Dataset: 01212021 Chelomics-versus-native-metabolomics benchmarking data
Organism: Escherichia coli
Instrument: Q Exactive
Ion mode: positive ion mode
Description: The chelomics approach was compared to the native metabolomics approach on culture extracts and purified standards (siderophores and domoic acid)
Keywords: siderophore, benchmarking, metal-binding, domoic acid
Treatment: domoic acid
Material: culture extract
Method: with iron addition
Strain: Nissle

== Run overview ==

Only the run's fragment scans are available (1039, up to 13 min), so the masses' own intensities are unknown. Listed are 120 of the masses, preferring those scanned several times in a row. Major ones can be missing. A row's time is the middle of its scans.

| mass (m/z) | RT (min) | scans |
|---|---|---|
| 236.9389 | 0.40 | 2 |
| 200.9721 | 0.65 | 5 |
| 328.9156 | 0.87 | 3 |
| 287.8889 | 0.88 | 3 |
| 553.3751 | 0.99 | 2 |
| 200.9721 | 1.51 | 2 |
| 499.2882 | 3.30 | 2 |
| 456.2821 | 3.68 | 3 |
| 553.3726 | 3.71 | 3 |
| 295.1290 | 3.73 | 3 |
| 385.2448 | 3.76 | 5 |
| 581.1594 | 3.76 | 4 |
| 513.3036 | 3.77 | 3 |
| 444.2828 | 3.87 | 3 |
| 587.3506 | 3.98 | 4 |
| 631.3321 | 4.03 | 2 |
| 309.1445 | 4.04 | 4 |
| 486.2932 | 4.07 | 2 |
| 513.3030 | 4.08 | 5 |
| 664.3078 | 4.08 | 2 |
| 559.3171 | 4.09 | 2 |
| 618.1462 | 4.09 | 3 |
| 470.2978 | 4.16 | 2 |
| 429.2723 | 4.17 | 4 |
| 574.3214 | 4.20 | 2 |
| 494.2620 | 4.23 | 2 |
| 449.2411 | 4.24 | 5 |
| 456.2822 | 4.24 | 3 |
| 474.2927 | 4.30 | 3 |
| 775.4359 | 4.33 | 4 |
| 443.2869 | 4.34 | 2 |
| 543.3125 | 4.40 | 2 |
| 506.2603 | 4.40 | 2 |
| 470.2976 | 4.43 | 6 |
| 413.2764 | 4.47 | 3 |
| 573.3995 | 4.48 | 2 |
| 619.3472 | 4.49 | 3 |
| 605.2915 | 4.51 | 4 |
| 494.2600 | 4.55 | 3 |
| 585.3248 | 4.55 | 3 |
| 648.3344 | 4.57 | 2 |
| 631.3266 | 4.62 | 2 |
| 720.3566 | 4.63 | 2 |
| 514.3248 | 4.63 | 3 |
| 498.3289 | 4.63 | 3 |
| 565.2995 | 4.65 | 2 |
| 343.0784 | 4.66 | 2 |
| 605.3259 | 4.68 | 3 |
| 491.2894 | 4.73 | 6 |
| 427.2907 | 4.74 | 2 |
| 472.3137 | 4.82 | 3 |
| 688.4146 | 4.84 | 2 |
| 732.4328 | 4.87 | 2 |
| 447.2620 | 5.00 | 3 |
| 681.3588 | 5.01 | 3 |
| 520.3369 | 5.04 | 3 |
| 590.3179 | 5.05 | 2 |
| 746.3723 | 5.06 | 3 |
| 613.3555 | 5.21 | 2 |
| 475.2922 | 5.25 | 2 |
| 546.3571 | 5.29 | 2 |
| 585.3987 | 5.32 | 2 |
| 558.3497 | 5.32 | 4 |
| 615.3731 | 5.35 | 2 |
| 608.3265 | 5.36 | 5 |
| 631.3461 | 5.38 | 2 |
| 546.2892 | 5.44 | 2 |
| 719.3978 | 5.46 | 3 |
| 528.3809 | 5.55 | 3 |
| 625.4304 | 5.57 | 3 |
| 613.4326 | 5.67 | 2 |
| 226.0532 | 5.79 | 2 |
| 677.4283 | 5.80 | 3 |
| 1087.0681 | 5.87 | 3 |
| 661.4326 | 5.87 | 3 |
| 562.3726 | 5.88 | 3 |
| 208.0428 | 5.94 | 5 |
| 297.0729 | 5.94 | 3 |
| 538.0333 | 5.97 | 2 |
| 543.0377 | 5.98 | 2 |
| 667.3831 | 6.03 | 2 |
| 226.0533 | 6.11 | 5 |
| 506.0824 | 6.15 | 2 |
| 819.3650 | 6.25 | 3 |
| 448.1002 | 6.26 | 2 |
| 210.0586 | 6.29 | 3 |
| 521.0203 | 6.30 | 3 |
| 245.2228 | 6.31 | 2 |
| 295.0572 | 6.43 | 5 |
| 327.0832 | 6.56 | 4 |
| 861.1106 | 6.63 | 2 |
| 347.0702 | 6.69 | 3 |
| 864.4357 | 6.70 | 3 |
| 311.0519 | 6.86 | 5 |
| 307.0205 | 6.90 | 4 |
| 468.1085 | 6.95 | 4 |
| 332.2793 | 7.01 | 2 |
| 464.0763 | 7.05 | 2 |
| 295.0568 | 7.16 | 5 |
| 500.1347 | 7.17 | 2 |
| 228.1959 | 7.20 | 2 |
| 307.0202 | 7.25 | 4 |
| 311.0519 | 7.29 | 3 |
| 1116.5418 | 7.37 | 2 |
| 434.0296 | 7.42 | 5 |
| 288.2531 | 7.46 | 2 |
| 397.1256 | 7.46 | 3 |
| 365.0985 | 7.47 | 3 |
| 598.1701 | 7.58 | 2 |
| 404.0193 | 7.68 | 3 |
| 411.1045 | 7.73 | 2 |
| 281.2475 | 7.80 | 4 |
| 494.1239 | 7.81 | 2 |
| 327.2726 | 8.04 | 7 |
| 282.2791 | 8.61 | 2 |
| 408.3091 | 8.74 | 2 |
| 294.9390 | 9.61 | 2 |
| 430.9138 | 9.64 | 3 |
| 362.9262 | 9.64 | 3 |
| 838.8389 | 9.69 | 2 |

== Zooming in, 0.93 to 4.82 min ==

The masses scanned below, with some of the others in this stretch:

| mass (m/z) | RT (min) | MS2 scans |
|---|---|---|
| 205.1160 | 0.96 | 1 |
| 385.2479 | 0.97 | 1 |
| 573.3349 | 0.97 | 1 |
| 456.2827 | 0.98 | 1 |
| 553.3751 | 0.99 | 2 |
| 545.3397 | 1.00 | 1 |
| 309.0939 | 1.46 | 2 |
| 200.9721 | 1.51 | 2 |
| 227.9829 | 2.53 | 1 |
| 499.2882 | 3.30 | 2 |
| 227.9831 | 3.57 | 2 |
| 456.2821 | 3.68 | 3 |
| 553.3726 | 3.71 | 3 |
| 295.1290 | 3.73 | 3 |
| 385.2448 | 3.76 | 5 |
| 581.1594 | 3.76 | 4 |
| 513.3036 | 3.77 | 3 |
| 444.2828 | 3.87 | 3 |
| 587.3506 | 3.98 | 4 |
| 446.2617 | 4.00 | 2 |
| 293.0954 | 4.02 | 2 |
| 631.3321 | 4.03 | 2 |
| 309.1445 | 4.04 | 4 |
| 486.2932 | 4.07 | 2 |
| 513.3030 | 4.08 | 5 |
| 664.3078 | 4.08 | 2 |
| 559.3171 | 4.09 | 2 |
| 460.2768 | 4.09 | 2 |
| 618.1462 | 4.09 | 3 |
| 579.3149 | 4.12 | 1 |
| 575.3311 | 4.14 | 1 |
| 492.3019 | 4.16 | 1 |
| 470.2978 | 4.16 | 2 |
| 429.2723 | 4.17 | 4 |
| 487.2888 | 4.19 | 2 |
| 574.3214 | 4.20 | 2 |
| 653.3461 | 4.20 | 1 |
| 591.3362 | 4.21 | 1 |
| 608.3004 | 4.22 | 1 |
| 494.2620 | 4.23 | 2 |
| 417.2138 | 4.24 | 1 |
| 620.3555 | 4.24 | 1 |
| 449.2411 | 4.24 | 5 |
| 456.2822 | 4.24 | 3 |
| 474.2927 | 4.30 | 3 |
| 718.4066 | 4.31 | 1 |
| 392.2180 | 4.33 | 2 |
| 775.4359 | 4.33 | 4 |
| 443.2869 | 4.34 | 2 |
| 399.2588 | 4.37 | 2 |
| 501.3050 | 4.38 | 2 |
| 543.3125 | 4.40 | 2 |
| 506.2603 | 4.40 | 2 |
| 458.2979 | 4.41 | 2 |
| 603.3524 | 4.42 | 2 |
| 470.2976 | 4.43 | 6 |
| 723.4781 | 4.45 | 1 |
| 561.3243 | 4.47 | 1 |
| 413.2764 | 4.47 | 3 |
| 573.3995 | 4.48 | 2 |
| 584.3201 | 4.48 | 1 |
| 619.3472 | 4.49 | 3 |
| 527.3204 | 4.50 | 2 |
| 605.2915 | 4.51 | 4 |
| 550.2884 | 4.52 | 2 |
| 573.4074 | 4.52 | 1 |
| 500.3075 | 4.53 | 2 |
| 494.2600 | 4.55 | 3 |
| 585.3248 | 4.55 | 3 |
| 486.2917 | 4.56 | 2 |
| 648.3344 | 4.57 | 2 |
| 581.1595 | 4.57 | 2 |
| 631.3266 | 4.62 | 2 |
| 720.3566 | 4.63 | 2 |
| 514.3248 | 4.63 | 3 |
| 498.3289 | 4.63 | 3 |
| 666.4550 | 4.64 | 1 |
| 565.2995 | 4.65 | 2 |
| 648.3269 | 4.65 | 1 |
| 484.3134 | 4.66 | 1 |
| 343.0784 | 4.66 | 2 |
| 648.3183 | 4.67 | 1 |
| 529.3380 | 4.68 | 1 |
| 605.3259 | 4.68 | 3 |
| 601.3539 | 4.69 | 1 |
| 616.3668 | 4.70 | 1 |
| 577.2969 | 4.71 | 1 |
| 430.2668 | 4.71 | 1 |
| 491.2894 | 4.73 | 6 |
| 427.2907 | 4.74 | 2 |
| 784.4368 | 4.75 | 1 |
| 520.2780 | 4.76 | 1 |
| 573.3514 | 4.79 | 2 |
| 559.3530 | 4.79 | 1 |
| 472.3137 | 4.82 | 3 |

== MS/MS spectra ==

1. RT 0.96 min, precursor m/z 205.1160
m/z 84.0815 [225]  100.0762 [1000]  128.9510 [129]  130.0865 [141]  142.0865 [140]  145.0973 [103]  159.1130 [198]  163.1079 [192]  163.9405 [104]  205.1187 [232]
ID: Low-mass fragments fit 163.1079 C6H15N2O3+.

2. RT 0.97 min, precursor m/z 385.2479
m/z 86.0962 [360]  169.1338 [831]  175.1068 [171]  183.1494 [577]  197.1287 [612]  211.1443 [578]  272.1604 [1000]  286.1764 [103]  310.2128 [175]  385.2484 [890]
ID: Low-mass fragments fit 86.0962 C5H12N+. Commonly read as 86.0962 (leucine or isoleucine immonium), though other structures fit.

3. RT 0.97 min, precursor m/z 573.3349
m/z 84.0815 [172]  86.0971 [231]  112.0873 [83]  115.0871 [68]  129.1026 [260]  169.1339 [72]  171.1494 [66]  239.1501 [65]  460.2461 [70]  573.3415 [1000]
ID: Low-mass fragments fit 129.1026 C6H13N2O+, 115.0871 C5H11N2O+, 112.0873 C5H10N3+, 86.0971 C5H12N+, 84.0815 C5H10N+. Commonly read as 86.0971 (leucine or isoleucine immonium), 84.0815 (lysine or pipecolate immonium), though other structures fit.

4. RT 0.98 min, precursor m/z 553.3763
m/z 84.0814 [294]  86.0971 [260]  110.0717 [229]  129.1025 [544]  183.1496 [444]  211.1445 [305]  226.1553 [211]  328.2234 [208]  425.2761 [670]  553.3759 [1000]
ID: Low-mass fragments fit 129.1025 C6H13N2O+, 110.0717 C5H8N3+, 86.0971 C5H12N+, 84.0814 C5H10N+. Commonly read as 110.0717 (histidine immonium), 86.0971 (leucine or isoleucine immonium), 84.0814 (lysine or pipecolate immonium), though other structures fit.

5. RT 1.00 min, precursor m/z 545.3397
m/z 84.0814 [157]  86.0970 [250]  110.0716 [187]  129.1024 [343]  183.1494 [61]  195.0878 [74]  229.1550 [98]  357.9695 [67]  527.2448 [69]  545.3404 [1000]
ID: Low-mass fragments fit 110.0716 C5H8N3+, 86.0970 C5H12N+, 84.0814 C5H10N+. Commonly read as 110.0716 (histidine immonium), 86.0970 (leucine or isoleucine immonium), 84.0814 (lysine or pipecolate immonium), though other structures fit.

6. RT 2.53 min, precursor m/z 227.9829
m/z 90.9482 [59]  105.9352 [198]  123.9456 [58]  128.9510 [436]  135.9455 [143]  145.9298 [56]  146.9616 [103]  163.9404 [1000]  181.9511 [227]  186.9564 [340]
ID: Likely inorganic or metal-containing ion.

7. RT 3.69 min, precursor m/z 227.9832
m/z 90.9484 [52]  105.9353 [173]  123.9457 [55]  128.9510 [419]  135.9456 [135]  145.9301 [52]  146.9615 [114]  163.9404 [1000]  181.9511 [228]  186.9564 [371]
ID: Likely inorganic or metal-containing ion.

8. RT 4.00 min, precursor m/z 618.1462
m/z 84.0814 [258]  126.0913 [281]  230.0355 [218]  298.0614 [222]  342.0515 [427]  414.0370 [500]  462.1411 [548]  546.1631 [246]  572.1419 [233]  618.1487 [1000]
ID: Losses from the precursor: CH2O2 to 572.1419. Low-mass fragments fit 84.0814 C5H10N+. Commonly read as 84.0814 (lysine or pipecolate immonium), though other structures fit. Ranked ion formulas (unconfirmed): C20H34N3O15P2+ 0.26.

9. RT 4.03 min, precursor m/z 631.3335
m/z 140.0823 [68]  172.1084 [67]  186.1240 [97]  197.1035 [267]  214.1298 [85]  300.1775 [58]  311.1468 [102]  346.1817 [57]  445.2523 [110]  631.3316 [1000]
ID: Low-mass fragments fit 172.1084 C7H14N3O2+, 140.0823 C6H10N3O+.

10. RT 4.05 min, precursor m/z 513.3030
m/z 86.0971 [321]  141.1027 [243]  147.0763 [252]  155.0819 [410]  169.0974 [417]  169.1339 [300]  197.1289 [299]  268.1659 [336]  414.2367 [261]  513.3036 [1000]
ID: C23H41N6O7+; most likely C23H40N6O7 as [M+H]+. No structure assigned.
Peaks:
- 513.3036: C23H41N6O7+ precursor
- 414.2367: C18H32N5O6+ (loss of C5H9NO)
- 268.1659: C13H22N3O3+
- 197.1289: C10H17N2O2+
- 169.1339: C9H17N2O+
- 169.0974: C8H13N2O2+
- 155.0819: C7H11N2O2+
- 147.0763: C5H11N2O3+
- 141.1027: C7H13N2O+
- 86.0971: C5H12N+

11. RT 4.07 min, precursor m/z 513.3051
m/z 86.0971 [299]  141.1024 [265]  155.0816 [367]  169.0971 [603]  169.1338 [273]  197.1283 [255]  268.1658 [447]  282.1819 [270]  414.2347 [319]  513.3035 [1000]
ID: C23H41N6O7+; most likely C23H40N6O7 as [M+H]+. No structure assigned. Likely class: Polypeptides.
Peaks:
- 513.3035: C23H41N6O7+ precursor
- 414.2347: C18H32N5O6+ (loss of C5H9NO)
- 282.1819: C14H24N3O3+
- 268.1658: C13H22N3O3+
- 197.1283: C10H17N2O2+
- 169.1338: C9H17N2O+
- 169.0971: C8H13N2O2+
- 155.0816: C7H11N2O2+
- 141.1024: C7H13N2O+
- 86.0971: C5H12N+

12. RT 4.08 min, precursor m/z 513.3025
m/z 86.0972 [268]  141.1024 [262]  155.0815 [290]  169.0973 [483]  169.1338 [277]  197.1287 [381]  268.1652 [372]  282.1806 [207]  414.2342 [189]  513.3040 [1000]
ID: C23H41N6O7+; most likely C23H40N6O7 as [M+H]+. No structure assigned.
Peaks:
- 513.3040: C23H41N6O7+ precursor
- 414.2342: C18H32N5O6+ (loss of C5H9NO)
- 268.1652: C11H20N6O2+•
- 197.1287: C10H17N2O2+
- 169.1338: C9H17N2O+
- 169.0973: C8H13N2O2+
- 155.0815: C7H11N2O2+
- 141.1024: C7H13N2O+
- 86.0972: C5H12N+

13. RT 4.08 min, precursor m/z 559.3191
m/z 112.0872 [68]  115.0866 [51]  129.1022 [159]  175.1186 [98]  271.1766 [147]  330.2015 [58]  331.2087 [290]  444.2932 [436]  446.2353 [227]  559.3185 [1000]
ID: Low-mass fragments fit 115.0866 C5H11N2O+, 112.0872 C5H10N3+.

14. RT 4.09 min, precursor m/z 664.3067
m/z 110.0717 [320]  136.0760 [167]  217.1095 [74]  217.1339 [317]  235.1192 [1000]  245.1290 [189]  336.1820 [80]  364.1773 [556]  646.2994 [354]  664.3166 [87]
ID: C33H42N7O8+; most likely C33H41N7O8 as [M+H]+. No structure assigned.
Chance of each structure for C33H41N7O8 [M+H]+:
- 15% CC(O)C(NC(=O)C(Cc1ccc(O)cc1)NC(=O)C(Cc1ccccc1)NC(=O)C1CCCN1C(=O)C(N)Cc1cnc[nH]1)C(=O)O (in silico)
- 85% none of these
Peaks:
- 664.3166: C33H42N7O8+ precursor
- 646.2994: C33H40N7O7+ (loss of H2O)
- 245.1290: C14H17N2O2+
- 217.1339: C13H17N2O+
- 217.1095: C11H13N4O+
- 136.0760: C8H10NO+
- 110.0717: C5H8N3+

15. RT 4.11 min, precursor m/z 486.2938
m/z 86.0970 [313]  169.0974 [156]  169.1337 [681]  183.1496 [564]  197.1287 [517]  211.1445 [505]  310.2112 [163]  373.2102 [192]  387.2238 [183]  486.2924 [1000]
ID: C22H40N5O7+; most likely C22H39N5O7 as [M+H]+. No structure assigned.
Peaks:
- 486.2924: C22H40N5O7+ precursor
- 387.2238: C17H31N4O6+ (loss of C5H9NO)
- 373.2102: C16H29N4O6+
- 211.1445: C11H19N2O2+
- 197.1287: C10H17N2O2+
- 183.1496: C10H19N2O+
- 169.1337: C9H17N2O+
- 169.0974: C8H13N2O2+
- 86.0970: C5H12N+

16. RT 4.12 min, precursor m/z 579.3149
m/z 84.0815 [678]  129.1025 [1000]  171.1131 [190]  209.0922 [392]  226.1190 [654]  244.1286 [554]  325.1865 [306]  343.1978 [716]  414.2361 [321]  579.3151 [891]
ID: Low-mass fragments fit 129.1025 C6H13N2O+, 84.0815 C5H10N+. Commonly read as 84.0815 (lysine or pipecolate immonium), though other structures fit.

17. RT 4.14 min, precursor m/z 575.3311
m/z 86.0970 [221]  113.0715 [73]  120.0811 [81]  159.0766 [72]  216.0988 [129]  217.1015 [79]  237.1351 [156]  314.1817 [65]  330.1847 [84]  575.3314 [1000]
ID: Low-mass fragments fit 159.0766 C6H11N2O3+, 120.0811 C8H10N+, 113.0715 C5H9N2O+, 86.0970 C5H12N+. Commonly read as 120.0811 (phenylalanine immonium), 86.0970 (leucine or isoleucine immonium), though other structures fit.

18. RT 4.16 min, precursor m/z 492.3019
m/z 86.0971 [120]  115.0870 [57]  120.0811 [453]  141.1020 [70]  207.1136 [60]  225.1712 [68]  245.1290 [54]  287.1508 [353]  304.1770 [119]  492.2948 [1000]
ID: Low-mass fragments fit 120.0811 C8H10N+, 115.0870 C5H11N2O+, 86.0971 C5H12N+. Commonly read as 120.0811 (phenylalanine immonium), 86.0971 (leucine or isoleucine immonium), though other structures fit.

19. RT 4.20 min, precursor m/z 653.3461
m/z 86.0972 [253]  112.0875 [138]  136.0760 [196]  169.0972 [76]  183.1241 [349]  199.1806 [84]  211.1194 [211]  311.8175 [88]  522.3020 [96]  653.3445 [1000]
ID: Low-mass fragments fit 136.0760 C8H10NO+, 112.0875 C5H10N3+, 86.0972 C5H12N+. Commonly read as 136.0760 (tyrosine immonium), 86.0972 (leucine or isoleucine immonium), though other structures fit. Ranked ion formulas (unconfirmed): C40H46N4NaO3+ 0.10.

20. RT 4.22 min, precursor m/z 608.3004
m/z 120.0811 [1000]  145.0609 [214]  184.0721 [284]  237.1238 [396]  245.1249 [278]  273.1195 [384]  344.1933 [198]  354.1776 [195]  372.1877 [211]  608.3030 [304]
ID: Low-mass fragments fit 145.0609 C5H9N2O3+, 120.0811 C8H10N+. Commonly read as 120.0811 (phenylalanine immonium), though other structures fit. Ranked ion formulas (unconfirmed): C30H46N3O8S+ 0.13.

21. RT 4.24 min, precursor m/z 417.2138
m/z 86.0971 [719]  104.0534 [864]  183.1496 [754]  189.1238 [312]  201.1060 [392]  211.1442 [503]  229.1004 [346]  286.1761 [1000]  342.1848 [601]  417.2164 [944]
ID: Best ion formula, uncertain: C21H29N4O5+. This spectrum alone may not be enough to confirm it.
Chance of each structure for C21H28N4O5 [M+H]+:
- 11% NCC(=O)N1CCCC1C(=O)NC(Cc1ccccc1)C(=O)N1CCCC1C(=O)O (in silico)
- 89% none of these
Peaks:
- 417.2164: C21H29N4O5+ precursor
- 286.1761: C13H24N3O4+
- 211.1442: C11H19N2O2+
- 189.1238: C8H17N2O3+
- 183.1496: C10H19N2O+
- 86.0971: C5H12N+

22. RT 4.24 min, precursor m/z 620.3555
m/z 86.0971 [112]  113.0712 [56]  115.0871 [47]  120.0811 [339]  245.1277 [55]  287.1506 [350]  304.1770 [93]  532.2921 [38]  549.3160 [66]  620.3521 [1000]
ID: Low-mass fragments fit 120.0811 C8H10N+, 115.0871 C5H11N2O+, 113.0712 C5H9N2O+, 86.0971 C5H12N+. Commonly read as 120.0811 (phenylalanine immonium), 86.0971 (leucine or isoleucine immonium), though other structures fit.

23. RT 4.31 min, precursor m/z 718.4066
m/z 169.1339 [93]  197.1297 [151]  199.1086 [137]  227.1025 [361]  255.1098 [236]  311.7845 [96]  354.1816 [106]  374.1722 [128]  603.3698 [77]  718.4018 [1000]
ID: No confident match or formula.

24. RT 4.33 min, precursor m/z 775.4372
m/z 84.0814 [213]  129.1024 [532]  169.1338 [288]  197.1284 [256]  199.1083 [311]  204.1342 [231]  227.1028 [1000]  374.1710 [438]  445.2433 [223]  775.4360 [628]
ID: Low-mass fragments fit 129.1024 C6H13N2O+, 84.0814 C5H10N+. Commonly read as 84.0814 (lysine or pipecolate immonium), though other structures fit.

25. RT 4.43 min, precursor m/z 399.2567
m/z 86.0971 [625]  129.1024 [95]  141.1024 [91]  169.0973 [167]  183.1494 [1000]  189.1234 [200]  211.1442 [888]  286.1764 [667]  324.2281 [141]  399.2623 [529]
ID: Low-mass fragments fit 86.0971 C5H12N+. Commonly read as 86.0971 (leucine or isoleucine immonium), though other structures fit.

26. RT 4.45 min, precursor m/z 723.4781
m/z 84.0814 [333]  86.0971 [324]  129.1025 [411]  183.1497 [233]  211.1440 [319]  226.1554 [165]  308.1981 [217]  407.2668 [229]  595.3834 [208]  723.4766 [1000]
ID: Low-mass fragments fit 129.1025 C6H13N2O+, 86.0971 C5H12N+, 84.0814 C5H10N+. Commonly read as 86.0971 (leucine or isoleucine immonium), 84.0814 (lysine or pipecolate immonium), though other structures fit.

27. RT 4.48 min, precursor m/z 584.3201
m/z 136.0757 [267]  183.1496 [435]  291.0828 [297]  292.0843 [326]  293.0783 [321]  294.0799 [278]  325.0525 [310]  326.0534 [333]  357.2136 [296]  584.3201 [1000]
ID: Unassigned.

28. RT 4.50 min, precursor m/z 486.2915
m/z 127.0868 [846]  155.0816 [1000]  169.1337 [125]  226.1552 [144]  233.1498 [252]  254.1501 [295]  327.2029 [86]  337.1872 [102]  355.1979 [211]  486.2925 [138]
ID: C22H40N5O7+; most likely C22H39N5O7 as [M+H]+. No structure assigned.
Peaks:
- 486.2925: C22H40N5O7+ precursor
- 355.1979: C16H27N4O5+
- 337.1872: C16H25N4O4+
- 327.2029: C15H27N4O4+
- 254.1501: C12H20N3O3+
- 233.1498: C10H21N2O4+
- 226.1552: C11H20N3O2+
- 169.1337: C9H17N2O+
- 155.0816: C7H11N2O2+
- 127.0868: C6H11N2O+

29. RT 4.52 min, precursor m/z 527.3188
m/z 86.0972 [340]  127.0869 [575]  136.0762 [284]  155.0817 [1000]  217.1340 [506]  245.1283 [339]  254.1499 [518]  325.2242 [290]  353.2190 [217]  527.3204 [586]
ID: Best ion formula, uncertain: C24H43N6O7+. Another ion of the same compound would help confirm this.
Peaks:
- 527.3204: C24H43N6O7+ precursor
- 353.2190: C17H29N4O4+
- 254.1499: C12H20N3O3+
- 245.1283: C14H17N2O2+
- 217.1340: C13H17N2O+
- 155.0817: C7H11N2O2+
- 136.0762: C8H10NO+
- 127.0869: C6H11N2O+
- 86.0972: C5H12N+

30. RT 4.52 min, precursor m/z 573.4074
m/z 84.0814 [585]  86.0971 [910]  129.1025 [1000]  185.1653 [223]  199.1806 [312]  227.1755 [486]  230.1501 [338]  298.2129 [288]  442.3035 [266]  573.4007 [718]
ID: Low-mass fragments fit 129.1025 C6H13N2O+, 86.0971 C5H12N+, 84.0814 C5H10N+. Commonly read as 86.0971 (leucine or isoleucine immonium), 84.0814 (lysine or pipecolate immonium), though other structures fit.

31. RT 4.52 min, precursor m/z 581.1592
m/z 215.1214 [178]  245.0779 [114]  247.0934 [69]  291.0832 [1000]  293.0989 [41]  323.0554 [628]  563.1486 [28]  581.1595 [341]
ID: Possibly a dimer of the ion at 291.0832. Ranked ion formulas (unconfirmed): C29H29N2O9S+ 0.46.

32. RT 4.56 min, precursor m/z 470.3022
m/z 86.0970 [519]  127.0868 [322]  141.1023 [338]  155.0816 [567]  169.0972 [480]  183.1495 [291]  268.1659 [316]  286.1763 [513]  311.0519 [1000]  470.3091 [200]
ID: Low-mass fragments fit 127.0868 C6H11N2O+, 86.0970 C5H12N+. Commonly read as 86.0970 (leucine or isoleucine immonium), though other structures fit.

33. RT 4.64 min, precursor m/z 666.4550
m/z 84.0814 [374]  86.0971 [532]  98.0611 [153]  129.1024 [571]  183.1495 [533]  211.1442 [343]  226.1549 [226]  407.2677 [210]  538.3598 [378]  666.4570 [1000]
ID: Best ion formula, uncertain: C33H60N7O7+.
Peaks:
- 666.4570: C33H60N7O7+ precursor
- 538.3598: C27H48N5O6+
- 407.2677: C21H35N4O4+
- 226.1549: C11H20N3O2+
- 211.1442: C11H19N2O2+
- 183.1495: C10H19N2O+
- 129.1024: C6H13N2O+
- 98.0611: C5H8NO+
- 86.0971: C5H12N+
- 84.0814: C5H10N+

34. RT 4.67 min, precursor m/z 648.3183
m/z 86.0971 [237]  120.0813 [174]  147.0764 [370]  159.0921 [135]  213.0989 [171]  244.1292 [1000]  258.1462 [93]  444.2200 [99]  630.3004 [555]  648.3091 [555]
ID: Low-mass fragments fit 159.0921 C10H11N2+, 147.0764 C5H11N2O3+, 120.0813 C8H10N+, 86.0971 C5H12N+. Commonly read as 120.0813 (phenylalanine immonium), 86.0971 (leucine or isoleucine immonium), though other structures fit.

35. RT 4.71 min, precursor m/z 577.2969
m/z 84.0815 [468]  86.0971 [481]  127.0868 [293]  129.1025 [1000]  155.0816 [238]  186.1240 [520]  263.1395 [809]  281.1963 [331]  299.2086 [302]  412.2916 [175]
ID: Low-mass fragments fit 129.1025 C6H13N2O+, 127.0868 C6H11N2O+, 86.0971 C5H12N+, 84.0815 C5H10N+. Commonly read as 86.0971 (leucine or isoleucine immonium), 84.0815 (lysine or pipecolate immonium), though other structures fit.

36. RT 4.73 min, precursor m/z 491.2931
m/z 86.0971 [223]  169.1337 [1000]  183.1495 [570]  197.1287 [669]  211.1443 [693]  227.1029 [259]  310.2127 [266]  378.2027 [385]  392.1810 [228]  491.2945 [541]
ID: Low-mass fragments fit 86.0971 C5H12N+. Commonly read as 86.0971 (leucine or isoleucine immonium), though other structures fit. Ranked ion formulas (unconfirmed): C27H43N2O4S+ 0.11.

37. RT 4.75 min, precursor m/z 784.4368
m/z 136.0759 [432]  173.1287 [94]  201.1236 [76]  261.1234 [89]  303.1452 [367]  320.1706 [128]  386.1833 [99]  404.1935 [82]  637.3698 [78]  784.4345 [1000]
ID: No annotation.

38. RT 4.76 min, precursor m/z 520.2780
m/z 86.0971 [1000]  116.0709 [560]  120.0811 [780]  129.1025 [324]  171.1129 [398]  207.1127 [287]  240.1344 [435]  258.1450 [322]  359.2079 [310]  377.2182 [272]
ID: Ranked ion formulas (unconfirmed): C23H43N3O8P+ 0.57; C25H38N5O7+ 0.09. Top candidate: [M+H]+ of C23H42N3O8P. Assuming C23H43N3O8P+: fragment formulas: 258.1450 C11H20N3O4+, 240.1344 C11H18N3O3+, 207.1127 C11H15N2O2+, 171.1129 C8H15N2O2+, 129.1025 C6H13N2O+, 120.0811 C8H10N+, 116.0709 C5H10NO2+, 86.0971 C5H12N+.

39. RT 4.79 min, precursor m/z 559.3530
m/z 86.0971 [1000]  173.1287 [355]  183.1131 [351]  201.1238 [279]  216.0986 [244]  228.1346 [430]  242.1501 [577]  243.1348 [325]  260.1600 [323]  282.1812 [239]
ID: Low-mass fragments fit 86.0971 C5H12N+. Commonly read as 86.0971 (leucine or isoleucine immonium), though other structures fit.

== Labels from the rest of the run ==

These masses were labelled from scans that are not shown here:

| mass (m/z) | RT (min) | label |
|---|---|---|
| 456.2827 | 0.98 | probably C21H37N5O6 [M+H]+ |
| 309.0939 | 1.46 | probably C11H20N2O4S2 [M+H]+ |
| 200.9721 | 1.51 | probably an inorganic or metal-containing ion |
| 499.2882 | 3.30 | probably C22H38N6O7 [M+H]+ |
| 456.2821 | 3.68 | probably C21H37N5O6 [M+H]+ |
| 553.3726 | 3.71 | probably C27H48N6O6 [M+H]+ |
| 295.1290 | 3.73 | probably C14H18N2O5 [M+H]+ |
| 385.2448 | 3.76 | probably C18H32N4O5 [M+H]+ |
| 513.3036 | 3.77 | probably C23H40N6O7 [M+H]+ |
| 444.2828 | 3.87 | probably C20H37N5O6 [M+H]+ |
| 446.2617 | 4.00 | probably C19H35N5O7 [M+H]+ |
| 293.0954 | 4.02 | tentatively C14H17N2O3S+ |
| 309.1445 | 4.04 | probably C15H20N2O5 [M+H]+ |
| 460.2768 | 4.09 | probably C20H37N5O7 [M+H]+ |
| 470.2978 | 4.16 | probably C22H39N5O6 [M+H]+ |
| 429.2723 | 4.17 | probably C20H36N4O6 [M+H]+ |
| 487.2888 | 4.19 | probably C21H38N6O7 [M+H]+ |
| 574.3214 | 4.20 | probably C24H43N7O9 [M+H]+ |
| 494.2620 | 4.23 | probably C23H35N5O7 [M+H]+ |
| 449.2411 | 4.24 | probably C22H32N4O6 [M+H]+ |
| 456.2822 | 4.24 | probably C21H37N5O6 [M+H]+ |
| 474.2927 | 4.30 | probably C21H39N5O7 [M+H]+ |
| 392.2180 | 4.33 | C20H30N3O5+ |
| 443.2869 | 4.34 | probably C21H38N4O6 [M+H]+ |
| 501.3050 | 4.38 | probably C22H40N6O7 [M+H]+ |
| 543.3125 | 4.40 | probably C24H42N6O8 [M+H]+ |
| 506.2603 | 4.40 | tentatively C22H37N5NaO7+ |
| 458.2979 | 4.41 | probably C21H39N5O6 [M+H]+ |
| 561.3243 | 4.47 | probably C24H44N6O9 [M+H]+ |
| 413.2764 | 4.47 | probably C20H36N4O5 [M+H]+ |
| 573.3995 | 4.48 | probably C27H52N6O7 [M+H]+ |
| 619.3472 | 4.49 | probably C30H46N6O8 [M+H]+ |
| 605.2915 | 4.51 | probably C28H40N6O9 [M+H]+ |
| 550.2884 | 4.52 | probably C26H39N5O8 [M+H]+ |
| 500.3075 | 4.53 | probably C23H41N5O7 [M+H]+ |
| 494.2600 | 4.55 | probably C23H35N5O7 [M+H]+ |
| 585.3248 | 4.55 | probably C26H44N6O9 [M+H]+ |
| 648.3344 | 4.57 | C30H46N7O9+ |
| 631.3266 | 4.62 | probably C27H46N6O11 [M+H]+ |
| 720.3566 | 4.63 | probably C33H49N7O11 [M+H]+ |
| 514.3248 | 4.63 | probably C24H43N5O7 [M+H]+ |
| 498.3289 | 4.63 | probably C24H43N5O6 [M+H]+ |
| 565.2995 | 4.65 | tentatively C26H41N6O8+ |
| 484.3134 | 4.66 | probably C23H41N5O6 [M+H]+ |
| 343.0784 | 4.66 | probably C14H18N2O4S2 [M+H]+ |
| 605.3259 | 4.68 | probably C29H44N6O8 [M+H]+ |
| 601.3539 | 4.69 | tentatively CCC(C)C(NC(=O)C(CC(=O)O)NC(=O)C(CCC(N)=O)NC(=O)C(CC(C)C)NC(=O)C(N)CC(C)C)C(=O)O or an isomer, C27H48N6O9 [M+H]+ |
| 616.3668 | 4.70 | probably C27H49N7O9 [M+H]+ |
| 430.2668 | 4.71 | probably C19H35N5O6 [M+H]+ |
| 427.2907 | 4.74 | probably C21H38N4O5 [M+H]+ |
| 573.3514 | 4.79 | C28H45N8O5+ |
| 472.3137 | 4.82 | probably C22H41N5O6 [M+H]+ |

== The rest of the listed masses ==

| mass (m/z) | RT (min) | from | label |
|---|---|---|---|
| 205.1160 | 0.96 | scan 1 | unlabelled |
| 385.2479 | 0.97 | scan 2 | unlabelled |
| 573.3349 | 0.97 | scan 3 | unlabelled |
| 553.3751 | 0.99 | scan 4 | unlabelled |
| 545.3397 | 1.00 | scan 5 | unlabelled |
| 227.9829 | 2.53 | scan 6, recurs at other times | probably an inorganic or metal-containing ion (perhaps background, or a peak's tail) |
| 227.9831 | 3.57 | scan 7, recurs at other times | probably an inorganic or metal-containing ion (perhaps background, or a peak's tail) |
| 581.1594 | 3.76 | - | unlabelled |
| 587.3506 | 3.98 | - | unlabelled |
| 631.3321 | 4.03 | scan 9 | unlabelled |
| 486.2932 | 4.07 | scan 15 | probably C22H39N5O7 [M+H]+ |
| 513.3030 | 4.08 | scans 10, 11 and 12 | probably C23H40N6O7 [M+H]+ |
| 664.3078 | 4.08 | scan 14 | probably C33H41N7O8 [M+H]+ |
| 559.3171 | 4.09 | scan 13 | unlabelled |
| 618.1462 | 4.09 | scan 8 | unlabelled |
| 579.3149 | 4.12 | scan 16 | unlabelled |
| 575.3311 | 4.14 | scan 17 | unlabelled |
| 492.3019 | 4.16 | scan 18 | unlabelled |
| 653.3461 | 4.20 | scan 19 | unlabelled |
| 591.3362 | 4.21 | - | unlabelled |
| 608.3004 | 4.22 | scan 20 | unlabelled |
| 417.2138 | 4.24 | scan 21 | tentatively C21H29N4O5+ |
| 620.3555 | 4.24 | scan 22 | unlabelled |
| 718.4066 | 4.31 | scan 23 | unlabelled |
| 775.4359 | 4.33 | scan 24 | unlabelled |
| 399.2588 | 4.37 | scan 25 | unlabelled |
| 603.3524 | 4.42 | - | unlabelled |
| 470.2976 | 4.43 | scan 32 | unlabelled |
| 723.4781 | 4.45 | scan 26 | unlabelled |
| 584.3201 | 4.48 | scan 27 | unlabelled |
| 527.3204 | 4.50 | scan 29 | tentatively C24H43N6O7+ |
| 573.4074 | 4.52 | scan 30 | unlabelled |
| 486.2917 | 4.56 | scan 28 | probably C22H39N5O7 [M+H]+ |
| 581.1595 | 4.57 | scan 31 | unlabelled |
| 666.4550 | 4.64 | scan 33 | tentatively C33H60N7O7+ |
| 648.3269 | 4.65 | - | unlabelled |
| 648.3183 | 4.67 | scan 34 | unlabelled |
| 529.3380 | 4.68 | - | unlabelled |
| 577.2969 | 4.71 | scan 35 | unlabelled |
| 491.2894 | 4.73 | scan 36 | unlabelled |
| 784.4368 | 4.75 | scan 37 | unlabelled |
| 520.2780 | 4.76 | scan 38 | unlabelled |
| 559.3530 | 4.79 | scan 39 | unlabelled |